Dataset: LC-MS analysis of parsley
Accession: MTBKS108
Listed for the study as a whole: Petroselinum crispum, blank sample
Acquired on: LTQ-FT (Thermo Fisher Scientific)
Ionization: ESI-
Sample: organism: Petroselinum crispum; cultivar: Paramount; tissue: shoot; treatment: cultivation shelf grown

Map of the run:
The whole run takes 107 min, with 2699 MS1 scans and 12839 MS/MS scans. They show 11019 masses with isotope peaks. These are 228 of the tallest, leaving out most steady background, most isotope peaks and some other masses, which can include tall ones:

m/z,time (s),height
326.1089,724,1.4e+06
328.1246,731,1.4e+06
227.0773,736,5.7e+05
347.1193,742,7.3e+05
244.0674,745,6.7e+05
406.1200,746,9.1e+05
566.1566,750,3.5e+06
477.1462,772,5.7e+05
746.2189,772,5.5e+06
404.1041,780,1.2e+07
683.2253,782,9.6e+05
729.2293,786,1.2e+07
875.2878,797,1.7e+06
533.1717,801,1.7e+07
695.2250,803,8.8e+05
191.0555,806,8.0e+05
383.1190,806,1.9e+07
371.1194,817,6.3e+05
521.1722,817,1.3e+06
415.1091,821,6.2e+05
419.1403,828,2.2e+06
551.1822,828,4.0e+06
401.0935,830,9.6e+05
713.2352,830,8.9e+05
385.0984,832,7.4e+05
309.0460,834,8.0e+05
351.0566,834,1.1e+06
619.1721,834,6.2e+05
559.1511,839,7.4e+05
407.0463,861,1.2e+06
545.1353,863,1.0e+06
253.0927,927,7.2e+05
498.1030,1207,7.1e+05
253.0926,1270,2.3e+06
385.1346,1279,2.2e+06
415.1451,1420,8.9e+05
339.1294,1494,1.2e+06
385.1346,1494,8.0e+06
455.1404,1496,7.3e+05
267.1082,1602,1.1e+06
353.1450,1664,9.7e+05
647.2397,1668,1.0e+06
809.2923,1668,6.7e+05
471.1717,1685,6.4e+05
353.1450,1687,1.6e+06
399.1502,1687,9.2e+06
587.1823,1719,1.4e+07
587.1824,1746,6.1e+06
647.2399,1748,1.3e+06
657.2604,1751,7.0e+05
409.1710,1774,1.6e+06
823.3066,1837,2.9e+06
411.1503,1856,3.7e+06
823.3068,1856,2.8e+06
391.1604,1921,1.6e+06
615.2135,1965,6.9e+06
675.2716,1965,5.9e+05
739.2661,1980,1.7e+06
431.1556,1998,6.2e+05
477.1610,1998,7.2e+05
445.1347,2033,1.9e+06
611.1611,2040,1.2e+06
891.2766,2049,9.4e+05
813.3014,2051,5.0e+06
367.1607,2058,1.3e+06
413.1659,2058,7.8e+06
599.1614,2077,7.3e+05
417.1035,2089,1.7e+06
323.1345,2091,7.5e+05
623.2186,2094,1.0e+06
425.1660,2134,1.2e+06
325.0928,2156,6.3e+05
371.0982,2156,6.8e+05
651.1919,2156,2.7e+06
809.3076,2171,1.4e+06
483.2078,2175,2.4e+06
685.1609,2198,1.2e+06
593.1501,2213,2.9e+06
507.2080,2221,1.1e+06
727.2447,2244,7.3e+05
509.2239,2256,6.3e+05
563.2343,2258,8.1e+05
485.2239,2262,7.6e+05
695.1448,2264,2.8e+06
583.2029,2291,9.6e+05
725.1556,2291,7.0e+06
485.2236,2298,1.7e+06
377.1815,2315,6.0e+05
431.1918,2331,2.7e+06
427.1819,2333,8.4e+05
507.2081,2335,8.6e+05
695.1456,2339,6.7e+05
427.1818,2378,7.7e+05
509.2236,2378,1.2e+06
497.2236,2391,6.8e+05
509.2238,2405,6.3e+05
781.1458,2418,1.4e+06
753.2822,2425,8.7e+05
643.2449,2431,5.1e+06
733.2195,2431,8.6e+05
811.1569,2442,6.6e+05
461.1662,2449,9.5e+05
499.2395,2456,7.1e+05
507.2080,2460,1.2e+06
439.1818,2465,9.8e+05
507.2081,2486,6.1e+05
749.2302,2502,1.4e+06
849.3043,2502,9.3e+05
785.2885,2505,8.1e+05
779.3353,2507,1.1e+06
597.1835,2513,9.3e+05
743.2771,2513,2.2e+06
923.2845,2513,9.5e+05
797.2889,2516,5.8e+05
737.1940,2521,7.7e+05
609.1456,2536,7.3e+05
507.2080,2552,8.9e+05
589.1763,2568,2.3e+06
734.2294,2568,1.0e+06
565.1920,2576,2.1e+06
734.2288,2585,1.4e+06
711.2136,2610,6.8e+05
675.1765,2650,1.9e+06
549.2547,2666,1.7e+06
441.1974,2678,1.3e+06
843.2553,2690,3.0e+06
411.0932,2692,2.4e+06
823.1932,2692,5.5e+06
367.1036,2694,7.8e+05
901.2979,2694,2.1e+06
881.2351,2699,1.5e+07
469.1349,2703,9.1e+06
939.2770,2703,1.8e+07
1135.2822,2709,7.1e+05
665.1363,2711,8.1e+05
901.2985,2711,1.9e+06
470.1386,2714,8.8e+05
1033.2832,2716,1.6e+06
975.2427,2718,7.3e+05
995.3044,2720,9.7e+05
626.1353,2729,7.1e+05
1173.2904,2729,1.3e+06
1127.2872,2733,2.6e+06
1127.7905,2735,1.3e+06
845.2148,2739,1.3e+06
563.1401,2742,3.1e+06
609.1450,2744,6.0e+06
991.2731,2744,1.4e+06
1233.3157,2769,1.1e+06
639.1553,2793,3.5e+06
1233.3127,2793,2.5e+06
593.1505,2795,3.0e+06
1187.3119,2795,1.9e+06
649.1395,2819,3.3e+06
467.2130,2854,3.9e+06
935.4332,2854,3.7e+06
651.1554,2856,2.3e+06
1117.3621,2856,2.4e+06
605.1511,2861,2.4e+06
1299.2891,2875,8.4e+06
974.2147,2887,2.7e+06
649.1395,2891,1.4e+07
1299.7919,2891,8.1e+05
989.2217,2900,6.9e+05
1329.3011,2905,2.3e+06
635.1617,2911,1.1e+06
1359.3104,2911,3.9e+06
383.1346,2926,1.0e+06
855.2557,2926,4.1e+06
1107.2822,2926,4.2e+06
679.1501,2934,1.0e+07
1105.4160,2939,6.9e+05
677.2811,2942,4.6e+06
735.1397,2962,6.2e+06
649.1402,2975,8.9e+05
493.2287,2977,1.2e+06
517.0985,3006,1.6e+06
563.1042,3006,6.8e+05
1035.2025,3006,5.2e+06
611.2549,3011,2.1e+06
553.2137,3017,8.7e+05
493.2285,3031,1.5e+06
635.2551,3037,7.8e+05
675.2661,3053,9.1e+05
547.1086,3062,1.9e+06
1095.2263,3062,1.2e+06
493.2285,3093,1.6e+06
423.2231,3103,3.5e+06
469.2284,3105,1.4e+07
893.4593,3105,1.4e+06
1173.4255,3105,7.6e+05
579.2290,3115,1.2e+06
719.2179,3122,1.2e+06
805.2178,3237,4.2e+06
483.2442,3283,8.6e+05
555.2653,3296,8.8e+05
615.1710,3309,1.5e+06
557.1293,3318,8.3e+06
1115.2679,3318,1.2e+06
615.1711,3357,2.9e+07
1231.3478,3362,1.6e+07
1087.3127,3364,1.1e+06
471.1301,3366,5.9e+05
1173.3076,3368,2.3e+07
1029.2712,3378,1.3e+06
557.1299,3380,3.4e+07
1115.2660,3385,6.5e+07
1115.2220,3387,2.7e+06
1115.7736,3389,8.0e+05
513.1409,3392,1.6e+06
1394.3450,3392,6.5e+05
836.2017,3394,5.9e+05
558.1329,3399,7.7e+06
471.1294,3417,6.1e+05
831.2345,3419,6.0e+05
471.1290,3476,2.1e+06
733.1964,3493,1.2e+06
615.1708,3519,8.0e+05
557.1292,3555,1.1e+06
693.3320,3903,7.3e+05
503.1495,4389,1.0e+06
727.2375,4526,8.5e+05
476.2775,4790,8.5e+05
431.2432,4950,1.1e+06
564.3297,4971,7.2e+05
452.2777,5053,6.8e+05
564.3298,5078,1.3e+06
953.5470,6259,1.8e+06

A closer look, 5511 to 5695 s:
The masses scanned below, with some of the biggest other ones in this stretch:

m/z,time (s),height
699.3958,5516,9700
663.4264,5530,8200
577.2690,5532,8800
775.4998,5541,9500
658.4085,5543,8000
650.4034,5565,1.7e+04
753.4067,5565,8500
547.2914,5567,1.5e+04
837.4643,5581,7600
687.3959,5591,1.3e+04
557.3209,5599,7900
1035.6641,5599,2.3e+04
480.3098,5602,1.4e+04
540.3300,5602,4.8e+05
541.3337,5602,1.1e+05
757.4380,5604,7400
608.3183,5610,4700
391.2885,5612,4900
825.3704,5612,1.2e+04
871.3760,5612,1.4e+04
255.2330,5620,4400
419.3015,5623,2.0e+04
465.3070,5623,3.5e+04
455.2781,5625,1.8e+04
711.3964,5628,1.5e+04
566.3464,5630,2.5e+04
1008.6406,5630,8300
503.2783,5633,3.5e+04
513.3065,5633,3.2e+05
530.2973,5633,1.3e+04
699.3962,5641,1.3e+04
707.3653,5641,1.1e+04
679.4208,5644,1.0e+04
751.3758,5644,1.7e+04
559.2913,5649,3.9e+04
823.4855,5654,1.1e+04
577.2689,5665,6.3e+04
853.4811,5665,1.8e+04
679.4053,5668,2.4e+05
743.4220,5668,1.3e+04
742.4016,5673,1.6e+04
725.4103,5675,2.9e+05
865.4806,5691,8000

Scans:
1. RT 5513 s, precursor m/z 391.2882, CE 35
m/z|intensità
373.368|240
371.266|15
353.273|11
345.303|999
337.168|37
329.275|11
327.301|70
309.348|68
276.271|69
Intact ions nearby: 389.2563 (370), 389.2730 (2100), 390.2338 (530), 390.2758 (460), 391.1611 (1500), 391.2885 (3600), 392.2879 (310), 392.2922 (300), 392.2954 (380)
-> Formula candidates: C22H39N4S- 0.45. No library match.

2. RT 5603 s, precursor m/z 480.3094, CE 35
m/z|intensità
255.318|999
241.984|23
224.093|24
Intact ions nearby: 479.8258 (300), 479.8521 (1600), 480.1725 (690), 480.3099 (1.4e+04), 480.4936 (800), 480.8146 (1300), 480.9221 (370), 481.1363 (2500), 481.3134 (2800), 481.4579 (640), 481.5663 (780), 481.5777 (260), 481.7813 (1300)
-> Best ion formula, uncertain: C25H42N3O6-. This scan alone may not settle the call. Much of the strong signal is not assigned to this ion.

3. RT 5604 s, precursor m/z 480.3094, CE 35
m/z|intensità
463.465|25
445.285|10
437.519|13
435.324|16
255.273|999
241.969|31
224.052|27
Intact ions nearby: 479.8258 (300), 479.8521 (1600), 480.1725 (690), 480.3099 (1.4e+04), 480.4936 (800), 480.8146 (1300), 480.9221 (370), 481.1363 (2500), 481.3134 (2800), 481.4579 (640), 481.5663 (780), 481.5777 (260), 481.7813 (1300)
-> Best ion formula, uncertain: C25H42N3O6-. This scan alone may not settle the call. Much of the strong signal is not assigned to this ion.

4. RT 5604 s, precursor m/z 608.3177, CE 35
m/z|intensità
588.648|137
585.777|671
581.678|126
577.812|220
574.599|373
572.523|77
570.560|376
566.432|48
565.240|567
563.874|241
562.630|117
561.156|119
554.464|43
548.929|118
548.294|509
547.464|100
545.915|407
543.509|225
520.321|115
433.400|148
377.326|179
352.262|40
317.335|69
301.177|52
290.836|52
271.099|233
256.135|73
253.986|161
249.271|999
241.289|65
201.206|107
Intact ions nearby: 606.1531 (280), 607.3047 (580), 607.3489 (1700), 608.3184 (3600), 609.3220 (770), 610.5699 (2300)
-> Best ion formula, uncertain: C26H52NNaO11P-. This ion alone may not settle the call. Much of the strong signal is not assigned to this ion.

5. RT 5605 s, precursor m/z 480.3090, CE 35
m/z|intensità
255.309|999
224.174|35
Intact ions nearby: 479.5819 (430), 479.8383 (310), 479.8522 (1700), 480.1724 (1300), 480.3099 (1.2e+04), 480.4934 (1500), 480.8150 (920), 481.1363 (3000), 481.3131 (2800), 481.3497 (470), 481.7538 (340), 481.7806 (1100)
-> Best ion formula, uncertain: C25H42N3O6-. This scan alone may not settle the call. Much of the strong signal is not assigned to this ion.

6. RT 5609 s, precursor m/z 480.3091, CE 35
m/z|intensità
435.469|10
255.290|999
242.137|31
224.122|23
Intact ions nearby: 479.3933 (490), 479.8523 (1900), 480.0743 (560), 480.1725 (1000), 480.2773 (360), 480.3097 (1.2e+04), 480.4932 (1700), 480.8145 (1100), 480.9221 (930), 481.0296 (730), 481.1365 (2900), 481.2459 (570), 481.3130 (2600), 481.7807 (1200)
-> Best ion formula, uncertain: C25H42N3O6-. This scan alone may not settle the call. Much of the strong signal is not assigned to this ion.

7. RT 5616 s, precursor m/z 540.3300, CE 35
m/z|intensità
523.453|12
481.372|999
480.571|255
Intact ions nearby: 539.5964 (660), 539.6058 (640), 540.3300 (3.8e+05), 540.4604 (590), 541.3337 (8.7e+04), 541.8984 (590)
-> Best ion formula, uncertain: C25H51NO9P-. This scan alone may not settle the call. Much of the strong signal is not assigned to this ion.

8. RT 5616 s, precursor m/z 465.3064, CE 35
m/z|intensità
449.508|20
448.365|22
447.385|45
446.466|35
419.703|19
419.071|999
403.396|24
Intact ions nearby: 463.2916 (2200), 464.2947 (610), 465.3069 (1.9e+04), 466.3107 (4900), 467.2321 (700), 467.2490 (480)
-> Best ion formula, uncertain: C23H45O9-. This ion alone may not settle the call. Much of the strong signal is not assigned to this ion.

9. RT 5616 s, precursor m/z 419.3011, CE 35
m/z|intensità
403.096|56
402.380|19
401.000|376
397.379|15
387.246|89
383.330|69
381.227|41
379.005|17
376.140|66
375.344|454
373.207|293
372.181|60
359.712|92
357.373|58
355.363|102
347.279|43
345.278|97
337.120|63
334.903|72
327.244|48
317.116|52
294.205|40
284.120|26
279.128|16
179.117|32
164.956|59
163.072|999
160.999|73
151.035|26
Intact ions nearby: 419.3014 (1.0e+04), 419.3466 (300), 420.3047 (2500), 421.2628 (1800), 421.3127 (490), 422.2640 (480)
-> Appears at about the same time as scan 8, and the two masses fit one molecule, C22H44O7, as [M+HCOO]- there and [M-H]- here. So this ion is probably C22H43O7-.

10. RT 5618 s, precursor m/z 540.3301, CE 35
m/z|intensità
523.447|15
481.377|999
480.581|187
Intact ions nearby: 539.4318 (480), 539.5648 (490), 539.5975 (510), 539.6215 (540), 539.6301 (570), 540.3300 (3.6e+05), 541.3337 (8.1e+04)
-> Best ion formula, uncertain: C25H51NO9P-. Much of the strong signal is not assigned to this ion.

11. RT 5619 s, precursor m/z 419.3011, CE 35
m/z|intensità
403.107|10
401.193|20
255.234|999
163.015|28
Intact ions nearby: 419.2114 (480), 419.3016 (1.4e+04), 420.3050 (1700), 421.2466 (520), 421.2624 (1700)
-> Elutes with scan 8, and together they fit one molecule, C22H44O7, as [M+HCOO]- there and [M-H]- here. That would make the ion C22H43O7-.

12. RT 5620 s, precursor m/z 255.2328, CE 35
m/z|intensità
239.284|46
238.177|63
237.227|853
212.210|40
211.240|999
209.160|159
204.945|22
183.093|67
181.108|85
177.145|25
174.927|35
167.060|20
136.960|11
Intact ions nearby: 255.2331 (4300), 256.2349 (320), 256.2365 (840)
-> Best ion formula, uncertain: C16H31O2-. Much of the strong signal is not assigned to this ion.

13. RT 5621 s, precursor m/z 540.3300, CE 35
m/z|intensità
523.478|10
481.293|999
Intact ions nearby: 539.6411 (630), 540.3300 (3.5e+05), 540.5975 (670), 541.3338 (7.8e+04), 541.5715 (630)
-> Best ion formula, uncertain: C25H51NO9P-. (p = 0.83).
Fragment ions:
- 481.293 = C23H46O8P- (loss of C2H5NO)

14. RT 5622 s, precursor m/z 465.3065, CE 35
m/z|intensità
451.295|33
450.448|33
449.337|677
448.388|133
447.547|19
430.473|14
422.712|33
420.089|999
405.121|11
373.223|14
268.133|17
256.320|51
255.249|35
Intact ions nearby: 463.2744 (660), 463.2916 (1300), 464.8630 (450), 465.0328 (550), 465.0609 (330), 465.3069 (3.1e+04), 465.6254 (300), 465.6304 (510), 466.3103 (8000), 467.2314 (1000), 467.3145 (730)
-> Best ion formula, uncertain: C23H45O9-. This ion alone may not settle the call. Much of the strong signal is not assigned to this ion.

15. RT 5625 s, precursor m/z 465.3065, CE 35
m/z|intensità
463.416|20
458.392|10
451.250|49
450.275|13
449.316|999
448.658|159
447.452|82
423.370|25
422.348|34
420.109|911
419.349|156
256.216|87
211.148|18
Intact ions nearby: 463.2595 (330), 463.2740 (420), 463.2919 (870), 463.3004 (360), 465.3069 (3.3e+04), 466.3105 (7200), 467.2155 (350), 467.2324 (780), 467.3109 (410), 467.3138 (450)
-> Best ion formula, uncertain: C23H45O9-. This ion alone may not settle the call. Much of the strong signal is not assigned to this ion.

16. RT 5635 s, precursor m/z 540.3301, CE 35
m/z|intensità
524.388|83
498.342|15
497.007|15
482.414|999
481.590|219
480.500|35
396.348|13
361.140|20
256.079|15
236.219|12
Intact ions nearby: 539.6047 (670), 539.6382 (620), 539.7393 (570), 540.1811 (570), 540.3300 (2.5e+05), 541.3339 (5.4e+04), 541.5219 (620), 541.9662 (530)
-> Best ion formula, uncertain: C25H51NO9P-. This scan alone may not settle the call. Much of the strong signal is not assigned to this ion.

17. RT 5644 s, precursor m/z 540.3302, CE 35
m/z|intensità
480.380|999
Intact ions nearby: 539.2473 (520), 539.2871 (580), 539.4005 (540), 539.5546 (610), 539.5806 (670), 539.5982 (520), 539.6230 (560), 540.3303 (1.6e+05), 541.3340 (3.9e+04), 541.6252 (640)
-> Best ion formula, uncertain: C25H51NO9P-. This scan alone may not settle the call. Much of the strong signal is not assigned to this ion.

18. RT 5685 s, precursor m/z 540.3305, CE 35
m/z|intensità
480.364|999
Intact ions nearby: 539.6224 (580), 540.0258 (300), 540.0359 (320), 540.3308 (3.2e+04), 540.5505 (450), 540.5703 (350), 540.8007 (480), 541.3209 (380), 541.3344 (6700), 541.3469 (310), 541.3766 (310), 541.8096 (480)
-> Best ion formula, uncertain: C25H51NO9P-. This scan alone may not settle the call. Much of the strong signal is not assigned to this ion.

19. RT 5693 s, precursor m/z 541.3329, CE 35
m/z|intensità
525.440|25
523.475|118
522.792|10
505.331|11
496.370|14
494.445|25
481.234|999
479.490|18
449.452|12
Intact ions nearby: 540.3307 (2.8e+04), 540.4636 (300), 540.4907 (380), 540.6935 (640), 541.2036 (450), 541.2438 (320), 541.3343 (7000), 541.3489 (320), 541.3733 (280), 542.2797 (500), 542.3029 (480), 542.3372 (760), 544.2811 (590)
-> Best ion formula, uncertain: C25H51NO9P-. What was isolated is the M+1 isotope of that ion.

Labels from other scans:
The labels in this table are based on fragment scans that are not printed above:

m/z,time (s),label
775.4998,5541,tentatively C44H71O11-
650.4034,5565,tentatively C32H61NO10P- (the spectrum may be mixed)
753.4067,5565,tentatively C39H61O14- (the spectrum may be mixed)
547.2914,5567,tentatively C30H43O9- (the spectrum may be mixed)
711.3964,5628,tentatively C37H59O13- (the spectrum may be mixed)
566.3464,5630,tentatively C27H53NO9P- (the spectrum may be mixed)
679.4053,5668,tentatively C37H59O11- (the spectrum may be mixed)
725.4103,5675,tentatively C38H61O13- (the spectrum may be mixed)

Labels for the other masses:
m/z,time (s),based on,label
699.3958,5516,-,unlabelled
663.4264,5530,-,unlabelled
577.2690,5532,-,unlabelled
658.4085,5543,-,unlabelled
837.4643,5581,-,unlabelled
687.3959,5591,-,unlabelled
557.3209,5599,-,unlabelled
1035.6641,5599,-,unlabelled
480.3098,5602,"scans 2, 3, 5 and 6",tentatively C25H42N3O6- (the spectrum may be mixed)
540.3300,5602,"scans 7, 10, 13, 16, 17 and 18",tentatively C25H51NO9P- (the spectrum may be mixed)
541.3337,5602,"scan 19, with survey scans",probably an isotope peak of 540.3300
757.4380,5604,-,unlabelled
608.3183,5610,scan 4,tentatively C26H52NNaO11P- (the spectrum may be mixed)
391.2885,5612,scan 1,unlabelled
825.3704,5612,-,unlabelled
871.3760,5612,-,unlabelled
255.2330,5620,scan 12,tentatively C16H31O2- (the spectrum may be mixed)
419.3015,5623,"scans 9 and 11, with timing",probably [M-H]- of the molecule that gives 465.3070 (tentatively C22H44O7)
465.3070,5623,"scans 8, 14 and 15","tentatively C23H45O9- (the spectrum may be mixed), which with 419.3015 and 455.2781 fits [M+HCOO]- of C22H44O7"
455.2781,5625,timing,probably [M+Cl]- of the molecule that gives 465.3070 (tentatively C22H44O7)
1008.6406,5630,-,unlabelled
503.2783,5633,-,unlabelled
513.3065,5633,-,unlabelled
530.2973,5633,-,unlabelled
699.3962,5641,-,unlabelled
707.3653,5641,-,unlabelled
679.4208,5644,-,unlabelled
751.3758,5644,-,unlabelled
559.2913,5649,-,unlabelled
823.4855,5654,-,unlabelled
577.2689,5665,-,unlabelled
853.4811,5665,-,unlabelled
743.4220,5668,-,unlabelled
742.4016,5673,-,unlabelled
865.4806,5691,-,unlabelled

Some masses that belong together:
- At 5623 s, 3 masses probably come from one molecule, C22H44O7: 465.3070 [M+HCOO]-, 419.3015 [M-H]- and 455.2781 [M+Cl]-.